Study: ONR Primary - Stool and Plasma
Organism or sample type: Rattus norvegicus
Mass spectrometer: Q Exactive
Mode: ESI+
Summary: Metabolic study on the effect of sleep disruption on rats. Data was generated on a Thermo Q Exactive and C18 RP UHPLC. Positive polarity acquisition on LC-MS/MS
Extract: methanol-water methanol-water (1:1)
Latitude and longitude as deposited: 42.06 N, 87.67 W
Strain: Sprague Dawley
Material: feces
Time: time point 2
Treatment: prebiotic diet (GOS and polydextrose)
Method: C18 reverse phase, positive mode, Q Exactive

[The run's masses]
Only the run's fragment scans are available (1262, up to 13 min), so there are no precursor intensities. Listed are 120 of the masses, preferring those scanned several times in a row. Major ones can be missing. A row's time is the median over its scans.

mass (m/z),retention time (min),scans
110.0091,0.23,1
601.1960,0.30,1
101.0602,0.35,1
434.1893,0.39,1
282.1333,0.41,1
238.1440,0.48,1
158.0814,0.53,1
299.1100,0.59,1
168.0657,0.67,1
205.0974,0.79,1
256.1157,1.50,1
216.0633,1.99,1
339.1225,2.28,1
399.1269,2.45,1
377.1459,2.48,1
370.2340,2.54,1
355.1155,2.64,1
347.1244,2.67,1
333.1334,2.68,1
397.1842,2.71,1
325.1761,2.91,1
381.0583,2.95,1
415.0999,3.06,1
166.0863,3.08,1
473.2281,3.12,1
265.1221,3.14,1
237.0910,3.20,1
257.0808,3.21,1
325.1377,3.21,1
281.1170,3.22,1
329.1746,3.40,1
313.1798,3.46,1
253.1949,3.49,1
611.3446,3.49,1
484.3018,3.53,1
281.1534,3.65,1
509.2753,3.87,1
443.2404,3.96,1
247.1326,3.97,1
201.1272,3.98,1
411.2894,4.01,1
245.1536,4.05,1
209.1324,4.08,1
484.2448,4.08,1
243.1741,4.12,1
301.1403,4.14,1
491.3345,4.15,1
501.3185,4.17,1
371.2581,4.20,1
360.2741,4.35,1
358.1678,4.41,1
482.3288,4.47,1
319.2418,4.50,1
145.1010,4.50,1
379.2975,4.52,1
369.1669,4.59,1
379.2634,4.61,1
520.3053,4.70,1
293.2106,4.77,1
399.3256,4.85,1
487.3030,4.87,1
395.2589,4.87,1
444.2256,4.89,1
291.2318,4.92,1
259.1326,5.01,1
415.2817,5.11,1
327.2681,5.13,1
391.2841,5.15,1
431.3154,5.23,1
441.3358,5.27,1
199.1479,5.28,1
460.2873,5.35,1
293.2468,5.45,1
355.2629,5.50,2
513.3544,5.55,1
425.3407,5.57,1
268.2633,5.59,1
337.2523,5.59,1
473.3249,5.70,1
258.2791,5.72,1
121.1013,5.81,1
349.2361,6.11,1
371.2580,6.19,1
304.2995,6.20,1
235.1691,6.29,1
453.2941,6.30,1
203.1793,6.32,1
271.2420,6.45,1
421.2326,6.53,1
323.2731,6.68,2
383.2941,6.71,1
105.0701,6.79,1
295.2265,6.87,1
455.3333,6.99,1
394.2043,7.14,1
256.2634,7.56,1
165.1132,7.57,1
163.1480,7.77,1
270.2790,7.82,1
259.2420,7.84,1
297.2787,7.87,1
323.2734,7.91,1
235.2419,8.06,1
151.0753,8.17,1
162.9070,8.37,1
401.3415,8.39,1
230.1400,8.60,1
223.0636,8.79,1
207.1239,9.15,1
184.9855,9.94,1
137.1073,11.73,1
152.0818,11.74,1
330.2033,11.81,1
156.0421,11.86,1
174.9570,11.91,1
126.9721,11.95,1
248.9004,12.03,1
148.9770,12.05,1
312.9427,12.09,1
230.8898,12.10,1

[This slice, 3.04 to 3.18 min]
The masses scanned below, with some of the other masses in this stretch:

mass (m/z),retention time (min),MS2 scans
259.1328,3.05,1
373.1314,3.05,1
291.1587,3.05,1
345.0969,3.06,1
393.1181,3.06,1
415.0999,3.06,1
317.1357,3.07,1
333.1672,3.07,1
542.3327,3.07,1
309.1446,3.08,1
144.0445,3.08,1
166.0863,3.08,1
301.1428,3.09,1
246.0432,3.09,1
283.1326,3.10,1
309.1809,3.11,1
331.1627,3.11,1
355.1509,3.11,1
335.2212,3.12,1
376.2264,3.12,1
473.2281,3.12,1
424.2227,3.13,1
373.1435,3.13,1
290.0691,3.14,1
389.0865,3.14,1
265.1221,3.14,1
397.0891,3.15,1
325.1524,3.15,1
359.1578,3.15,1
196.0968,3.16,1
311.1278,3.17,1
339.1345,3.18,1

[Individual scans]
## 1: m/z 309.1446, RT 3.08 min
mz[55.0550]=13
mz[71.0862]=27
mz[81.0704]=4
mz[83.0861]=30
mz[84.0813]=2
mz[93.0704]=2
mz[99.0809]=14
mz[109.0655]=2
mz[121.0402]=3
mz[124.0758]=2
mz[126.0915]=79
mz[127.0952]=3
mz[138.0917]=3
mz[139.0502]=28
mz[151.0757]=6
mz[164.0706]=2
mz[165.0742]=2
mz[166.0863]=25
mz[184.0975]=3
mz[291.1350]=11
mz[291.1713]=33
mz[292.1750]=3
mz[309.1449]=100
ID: Likely formula C15H20N2O5 ([M+H]+, ion C15H21N2O5+). A better scan would help confirm this.
Peak formulas, by exact mass:
  m/z 55.0550 C4H7+
  m/z 71.0862 C5H11+
  m/z 81.0704 C6H9+
  m/z 83.0861 C6H11+
  m/z 99.0809 C6H11O+
  m/z 126.0915 C7H12NO+
  m/z 139.0502 C6H7N2O2+
  m/z 151.0757 C9H11O2+
  m/z 166.0863 C9H12NO2+
  m/z 291.1350 C15H19N2O4+
  m/z 309.1449 C15H21N2O5+ (precursor)

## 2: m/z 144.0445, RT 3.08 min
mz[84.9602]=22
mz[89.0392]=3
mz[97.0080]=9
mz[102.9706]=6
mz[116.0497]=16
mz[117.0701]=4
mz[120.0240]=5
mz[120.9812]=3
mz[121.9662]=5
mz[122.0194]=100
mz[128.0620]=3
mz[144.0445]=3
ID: Tentative composition C9H6NO+. A better scan would help confirm this. Some main peaks are unassigned, so the spectrum may be mixed.

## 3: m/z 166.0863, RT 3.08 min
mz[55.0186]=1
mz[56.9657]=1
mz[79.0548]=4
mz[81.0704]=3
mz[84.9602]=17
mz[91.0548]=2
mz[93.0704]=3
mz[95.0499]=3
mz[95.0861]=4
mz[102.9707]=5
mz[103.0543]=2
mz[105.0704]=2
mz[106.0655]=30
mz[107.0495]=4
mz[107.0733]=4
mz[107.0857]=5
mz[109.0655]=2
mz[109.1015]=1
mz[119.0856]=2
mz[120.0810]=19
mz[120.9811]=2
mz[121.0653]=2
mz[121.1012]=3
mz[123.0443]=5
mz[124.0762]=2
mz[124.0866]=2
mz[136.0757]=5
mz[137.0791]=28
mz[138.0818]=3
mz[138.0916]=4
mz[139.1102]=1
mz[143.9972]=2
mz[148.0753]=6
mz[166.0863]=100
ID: Ion formula C9H12NO2+; adduct and structure open.
Peak formulas, by exact mass:
  m/z 55.0186 C3H3O+
  m/z 79.0548 C6H7+
  m/z 81.0704 C6H9+
  m/z 91.0548 C7H7+
  m/z 93.0704 C7H9+
  m/z 95.0499 C6H7O+
  m/z 95.0861 C7H11+
  m/z 103.0543 C8H7+
  m/z 105.0704 C8H9+
  m/z 106.0655 C7H8N+
  m/z 107.0495 C7H7O+
  m/z 107.0733 C7H9N+•
  m/z 107.0857 C8H11+
  m/z 109.0655 C7H9O+
  m/z 120.0810 C8H10N+
  m/z 121.0653 C8H9O+
  m/z 123.0443 C7H7O2+
  m/z 124.0762 C7H10NO+
  m/z 136.0757 C8H10NO+
  m/z 138.0916 C8H12NO+
  m/z 148.0753 C9H10NO+
  m/z 166.0863 C9H12NO2+ (precursor)

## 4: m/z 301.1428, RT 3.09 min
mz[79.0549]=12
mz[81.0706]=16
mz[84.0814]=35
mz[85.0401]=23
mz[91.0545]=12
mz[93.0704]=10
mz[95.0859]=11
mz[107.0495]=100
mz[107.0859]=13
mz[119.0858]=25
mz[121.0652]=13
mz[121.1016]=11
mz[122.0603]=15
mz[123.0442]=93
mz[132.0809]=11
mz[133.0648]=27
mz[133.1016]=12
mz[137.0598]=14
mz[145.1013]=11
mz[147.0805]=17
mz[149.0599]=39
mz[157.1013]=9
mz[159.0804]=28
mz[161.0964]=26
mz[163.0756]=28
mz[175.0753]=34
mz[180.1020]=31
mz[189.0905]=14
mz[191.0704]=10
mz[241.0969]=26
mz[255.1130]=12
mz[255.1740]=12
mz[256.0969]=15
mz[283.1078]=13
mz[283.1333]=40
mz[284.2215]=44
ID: Neutral losses: H2O to 283.1333. Small ions: 157.1013 C12H13+, 145.1013 C11H13+, 133.1016 C10H13+, 132.0809 C9H10N+, 123.0442 C7H7O2+, 122.0603 C7H8NO+, 121.1016 C9H13+, 121.0652 C8H9O+, 119.0858 C9H11+, 107.0859 C8H11+, 107.0495 C7H7O+, 95.0859 C7H11+, 93.0704 C7H9+, 91.0545 C7H7+, 85.0401 C3H5N2O+, 84.0814 C5H10N+, 81.0706 C6H9+, 79.0549 C6H7+.

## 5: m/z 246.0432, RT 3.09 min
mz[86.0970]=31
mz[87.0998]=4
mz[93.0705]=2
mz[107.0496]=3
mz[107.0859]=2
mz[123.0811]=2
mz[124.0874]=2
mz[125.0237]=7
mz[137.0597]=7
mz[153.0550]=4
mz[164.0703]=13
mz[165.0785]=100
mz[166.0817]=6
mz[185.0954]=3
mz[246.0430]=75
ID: Candidate ion formulas, none certain: C9H12NO5S+ 0.83. If right, neutral C9H11NO5S, [M+H]+. If C9H12NO5S+: assigned product ions: 164.0703 C9H10NO2+, 153.0550 C8H9O3+, 137.0597 C8H9O2+, 125.0237 C6H5O3+.

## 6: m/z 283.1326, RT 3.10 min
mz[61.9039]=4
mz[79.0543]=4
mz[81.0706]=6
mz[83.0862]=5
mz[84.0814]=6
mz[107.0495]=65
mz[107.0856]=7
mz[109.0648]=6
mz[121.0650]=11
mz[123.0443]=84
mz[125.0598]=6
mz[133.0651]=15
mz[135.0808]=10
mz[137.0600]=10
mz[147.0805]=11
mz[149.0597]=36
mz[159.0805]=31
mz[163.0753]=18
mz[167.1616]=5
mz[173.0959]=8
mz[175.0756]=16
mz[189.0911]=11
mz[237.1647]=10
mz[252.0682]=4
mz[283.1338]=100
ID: Ion formula C18H19O3+; adduct and structure open.
Peak formulas, by exact mass:
  m/z 79.0543 C6H7+
  m/z 81.0706 C6H9+
  m/z 83.0862 C6H11+
  m/z 107.0495 C7H7O+
  m/z 107.0856 C8H11+
  m/z 109.0648 C7H9O+
  m/z 121.0650 C8H9O+
  m/z 123.0443 C7H7O2+
  m/z 125.0598 C7H9O2+
  m/z 133.0651 C9H9O+
  m/z 135.0808 C9H11O+
  m/z 137.0600 C8H9O2+
  m/z 147.0805 C10H11O+
  m/z 149.0597 C9H9O2+
  m/z 159.0805 C11H11O+
  m/z 163.0753 C10H11O2+
  m/z 173.0959 C12H13O+
  m/z 175.0756 C11H11O2+
  m/z 189.0911 C12H13O2+
  m/z 283.1338 C18H19O3+ (precursor)

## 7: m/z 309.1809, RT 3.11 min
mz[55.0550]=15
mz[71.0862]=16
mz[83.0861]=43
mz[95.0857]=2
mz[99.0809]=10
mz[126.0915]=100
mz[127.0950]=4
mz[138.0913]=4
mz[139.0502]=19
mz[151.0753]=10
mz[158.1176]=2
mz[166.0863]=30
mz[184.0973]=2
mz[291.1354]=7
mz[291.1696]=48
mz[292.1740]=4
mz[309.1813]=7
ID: Tentative composition C19H26NaO2+. This ion alone may not settle the call.

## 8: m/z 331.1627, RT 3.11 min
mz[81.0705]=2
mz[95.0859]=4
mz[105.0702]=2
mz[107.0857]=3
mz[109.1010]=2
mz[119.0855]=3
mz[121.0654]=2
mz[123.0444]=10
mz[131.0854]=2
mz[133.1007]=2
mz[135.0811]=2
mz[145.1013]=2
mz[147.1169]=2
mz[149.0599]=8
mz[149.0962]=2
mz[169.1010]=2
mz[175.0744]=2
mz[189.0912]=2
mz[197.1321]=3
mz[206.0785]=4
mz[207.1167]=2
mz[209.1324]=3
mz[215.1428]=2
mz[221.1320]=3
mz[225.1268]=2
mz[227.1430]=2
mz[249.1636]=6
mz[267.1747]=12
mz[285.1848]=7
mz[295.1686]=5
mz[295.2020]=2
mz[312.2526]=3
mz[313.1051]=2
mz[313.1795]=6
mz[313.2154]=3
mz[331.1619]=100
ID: Small ions: 149.0962 C10H13O+, 147.1169 C11H15+, 145.1013 C11H13+, 135.0811 C9H11O+, 131.0854 C10H11+, 123.0444 C7H7O2+, 121.0654 C8H9O+, 119.0855 C9H11+, 109.1010 C8H13+, 107.0857 C8H11+, 105.0702 C8H9+, 95.0859 C7H11+, 81.0705 C6H9+.

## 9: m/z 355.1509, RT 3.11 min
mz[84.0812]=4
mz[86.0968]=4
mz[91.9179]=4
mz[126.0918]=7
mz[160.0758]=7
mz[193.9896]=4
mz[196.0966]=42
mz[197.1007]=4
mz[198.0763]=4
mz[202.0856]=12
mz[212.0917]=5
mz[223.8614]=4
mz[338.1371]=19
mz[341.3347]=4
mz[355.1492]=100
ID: Small ions: 126.0918 C7H12NO+, 86.0968 C5H12N+, 84.0812 C5H10N+.

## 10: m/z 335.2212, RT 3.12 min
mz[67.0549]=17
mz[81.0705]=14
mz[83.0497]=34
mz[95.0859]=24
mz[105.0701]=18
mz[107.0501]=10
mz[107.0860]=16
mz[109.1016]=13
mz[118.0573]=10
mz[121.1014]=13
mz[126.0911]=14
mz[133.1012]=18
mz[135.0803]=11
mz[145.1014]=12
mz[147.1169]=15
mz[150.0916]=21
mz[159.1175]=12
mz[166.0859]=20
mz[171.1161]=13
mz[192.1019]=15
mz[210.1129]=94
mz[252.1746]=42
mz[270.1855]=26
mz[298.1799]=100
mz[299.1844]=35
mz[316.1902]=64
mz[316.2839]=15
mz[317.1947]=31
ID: Ion formula C20H31O4+; adduct and structure open. A better scan would help confirm this.

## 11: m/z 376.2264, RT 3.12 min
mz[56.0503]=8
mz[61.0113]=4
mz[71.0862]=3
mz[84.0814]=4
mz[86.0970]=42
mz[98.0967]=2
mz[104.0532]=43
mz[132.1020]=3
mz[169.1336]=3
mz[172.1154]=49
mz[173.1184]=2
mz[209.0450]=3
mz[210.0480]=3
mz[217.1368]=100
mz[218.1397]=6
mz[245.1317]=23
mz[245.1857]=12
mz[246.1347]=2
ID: Likely formula C17H33N3O4S ([M+H]+, ion C17H34N3O4S+). Class: Carboxylic acids and derivatives. A better scan would help confirm this.
Peak formulas, by exact mass:
  m/z 56.0503 C3H6N+
  m/z 86.0970 C5H12N+
  m/z 104.0532 C4H10NS+
  m/z 172.1154 C9H18NS+
  m/z 217.1368 C10H21N2OS+
  m/z 245.1317 C11H21N2O2S+
  m/z 245.1857 C12H25N2O3+

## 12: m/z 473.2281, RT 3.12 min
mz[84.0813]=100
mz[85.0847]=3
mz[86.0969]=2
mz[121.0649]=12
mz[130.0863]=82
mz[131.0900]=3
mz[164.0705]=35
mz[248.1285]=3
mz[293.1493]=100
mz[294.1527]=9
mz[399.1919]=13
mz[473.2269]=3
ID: Candidate ion formulas, none certain: C25H33N2O7+ 0.73. If C25H33N2O7+: assigned product ions: 399.1919 C22H27N2O5+, 293.1493 C15H21N2O4+, 164.0705 C9H10NO2+, 130.0863 C6H12NO2+, 121.0649 C8H9O+, 84.0813 C5H10N+.

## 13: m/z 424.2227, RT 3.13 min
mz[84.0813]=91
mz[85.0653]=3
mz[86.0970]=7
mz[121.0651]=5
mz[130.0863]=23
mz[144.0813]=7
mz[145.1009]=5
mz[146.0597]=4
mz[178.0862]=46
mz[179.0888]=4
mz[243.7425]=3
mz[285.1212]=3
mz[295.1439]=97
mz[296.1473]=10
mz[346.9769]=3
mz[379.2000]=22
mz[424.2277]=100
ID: Small ions: 145.1009 C11H13+, 144.0813 C10H10N+, 130.0863 C6H12NO2+, 86.0970 C5H12N+, 84.0813 C5H10N+.

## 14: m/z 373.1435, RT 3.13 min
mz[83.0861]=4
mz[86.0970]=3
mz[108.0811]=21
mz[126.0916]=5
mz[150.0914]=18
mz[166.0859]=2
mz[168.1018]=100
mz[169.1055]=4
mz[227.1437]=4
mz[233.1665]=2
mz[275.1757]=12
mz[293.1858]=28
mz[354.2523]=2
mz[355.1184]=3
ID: Small ions: 150.0914 C9H12NO+, 126.0916 C7H12NO+, 108.0811 C7H10N+. Candidate ion formulas, none certain: C16H25N2O6S+ 0.09.

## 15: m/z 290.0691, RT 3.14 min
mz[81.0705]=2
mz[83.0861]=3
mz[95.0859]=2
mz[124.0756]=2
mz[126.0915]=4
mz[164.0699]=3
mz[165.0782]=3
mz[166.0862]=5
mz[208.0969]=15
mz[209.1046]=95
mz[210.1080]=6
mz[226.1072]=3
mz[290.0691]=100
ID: Candidate ion formulas, none certain: C11H16NO6S+ 0.83. If right, neutral C11H15NO6S, [M+H]+. If C11H16NO6S+: fragment formulas: 208.0969 C11H14NO3+, 166.0862 C9H12NO2+, 126.0915 C7H12NO+.

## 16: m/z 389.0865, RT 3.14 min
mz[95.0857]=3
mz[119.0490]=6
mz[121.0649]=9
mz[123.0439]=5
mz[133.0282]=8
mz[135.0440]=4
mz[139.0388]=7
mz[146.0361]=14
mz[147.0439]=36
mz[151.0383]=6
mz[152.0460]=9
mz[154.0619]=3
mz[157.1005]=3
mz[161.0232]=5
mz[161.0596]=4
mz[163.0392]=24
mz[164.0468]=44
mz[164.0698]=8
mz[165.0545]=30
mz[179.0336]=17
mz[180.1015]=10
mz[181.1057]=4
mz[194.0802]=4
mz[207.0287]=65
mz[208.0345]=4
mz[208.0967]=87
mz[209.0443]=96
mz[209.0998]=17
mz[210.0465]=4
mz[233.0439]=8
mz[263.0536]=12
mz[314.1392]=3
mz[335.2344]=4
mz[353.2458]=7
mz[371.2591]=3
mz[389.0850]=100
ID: Likely formula C19H16O9 ([M+H]+, ion C19H17O9+). Class: Coumarinolignans.
Ranked candidates for C19H16O9 [M+H]+:
  COc1cc2ccc(=O)oc2c2c1OC(CO)C(c1cc(O)c(O)c(O)c1)O2 (in silico): 0.09
  COc1cc2ccc(=O)oc2c2c1OC(c1cc(O)c(O)c(O)c1)C(CO)O2 (in silico): 0.06
  something else: 0.85
Peak formulas, by exact mass:
  m/z 119.0490 C8H7O+
  m/z 121.0649 C8H9O+
  m/z 123.0439 C7H7O2+
  m/z 133.0282 C8H5O2+
  m/z 135.0440 C8H7O2+
  m/z 139.0388 C7H7O3+
  m/z 146.0361 C9H6O2+•
  m/z 147.0439 C9H7O2+
  m/z 151.0383 C8H7O3+
  m/z 161.0232 C9H5O3+
  m/z 163.0392 C9H7O3+
  m/z 164.0468 C9H8O3+•
  m/z 165.0545 C9H9O3+
  m/z 179.0336 C9H7O4+
  m/z 207.0287 C10H7O5+
  m/z 209.0443 C10H9O5+
  m/z 233.0439 C12H9O5+
  m/z 389.0850 C19H17O9+ (precursor)

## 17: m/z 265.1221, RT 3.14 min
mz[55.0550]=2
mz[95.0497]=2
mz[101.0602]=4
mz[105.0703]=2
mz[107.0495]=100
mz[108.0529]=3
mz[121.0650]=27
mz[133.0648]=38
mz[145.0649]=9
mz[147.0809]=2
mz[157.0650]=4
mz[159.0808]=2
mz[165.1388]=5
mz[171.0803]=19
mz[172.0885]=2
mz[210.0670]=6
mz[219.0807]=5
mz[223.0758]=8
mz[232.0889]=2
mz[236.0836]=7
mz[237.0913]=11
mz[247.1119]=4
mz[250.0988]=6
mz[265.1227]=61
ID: Ion formula C18H17O2+; adduct and structure open.
Ranked candidates:
  5,6,11,12-tetrahydrochrysene-2,8-diol, Oc1ccc2c(c1)CCC1=C2CCc2cc(O)ccc21 as [M+H]+: 0.06
  3'-methyl-2,2'-spirobi[1,3-dihydroindene]-1',5,5'-triol, CC1c2cc(O)ccc2C(O)C12Cc1ccc(O)cc1C2 as [M+H-H2O]+: 0.04
  something else: 0.90
Peak formulas, by exact mass:
  m/z 107.0495 C7H7O+
  m/z 121.0650 C8H9O+
  m/z 133.0648 C9H9O+
  m/z 145.0649 C10H9O+
  m/z 157.0650 C11H9O+
  m/z 171.0803 C12H11O+
  m/z 219.0807 C16H11O+
  m/z 223.0758 C15H11O2+
  m/z 237.0913 C16H13O2+
  m/z 265.1227 C18H17O2+ (precursor)

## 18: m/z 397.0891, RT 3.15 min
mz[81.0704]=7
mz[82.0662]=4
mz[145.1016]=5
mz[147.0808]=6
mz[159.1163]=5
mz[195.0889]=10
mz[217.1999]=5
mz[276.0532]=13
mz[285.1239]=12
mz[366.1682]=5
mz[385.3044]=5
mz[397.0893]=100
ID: Tentative composition C19H18NaO8+. This ion alone may not settle the call.

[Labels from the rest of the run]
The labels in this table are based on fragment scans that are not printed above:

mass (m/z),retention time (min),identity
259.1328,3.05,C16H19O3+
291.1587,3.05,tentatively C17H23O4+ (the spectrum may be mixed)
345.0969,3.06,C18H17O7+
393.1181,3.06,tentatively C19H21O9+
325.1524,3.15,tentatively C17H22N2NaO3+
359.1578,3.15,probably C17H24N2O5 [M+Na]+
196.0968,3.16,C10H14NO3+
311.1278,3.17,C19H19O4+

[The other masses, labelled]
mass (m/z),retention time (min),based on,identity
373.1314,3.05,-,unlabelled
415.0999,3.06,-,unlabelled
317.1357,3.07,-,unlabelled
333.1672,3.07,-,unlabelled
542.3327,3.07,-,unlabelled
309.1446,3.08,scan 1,probably C15H20N2O5 [M+H]+
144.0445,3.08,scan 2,tentatively C9H6NO+ (the spectrum may be mixed)
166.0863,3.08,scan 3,C9H12NO2+
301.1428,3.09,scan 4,unlabelled
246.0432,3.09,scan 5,unlabelled
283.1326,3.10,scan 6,C18H19O3+
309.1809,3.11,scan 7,tentatively C19H26NaO2+
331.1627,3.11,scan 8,unlabelled
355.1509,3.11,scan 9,unlabelled
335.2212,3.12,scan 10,probably C20H31O4+
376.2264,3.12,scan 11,probably C17H33N3O4S [M+H]+
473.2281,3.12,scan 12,unlabelled
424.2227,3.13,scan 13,unlabelled
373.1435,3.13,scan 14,unlabelled
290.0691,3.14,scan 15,unlabelled
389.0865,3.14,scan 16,probably C19H16O9 [M+H]+
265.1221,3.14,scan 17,C18H17O2+
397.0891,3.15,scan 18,tentatively C19H18NaO8+
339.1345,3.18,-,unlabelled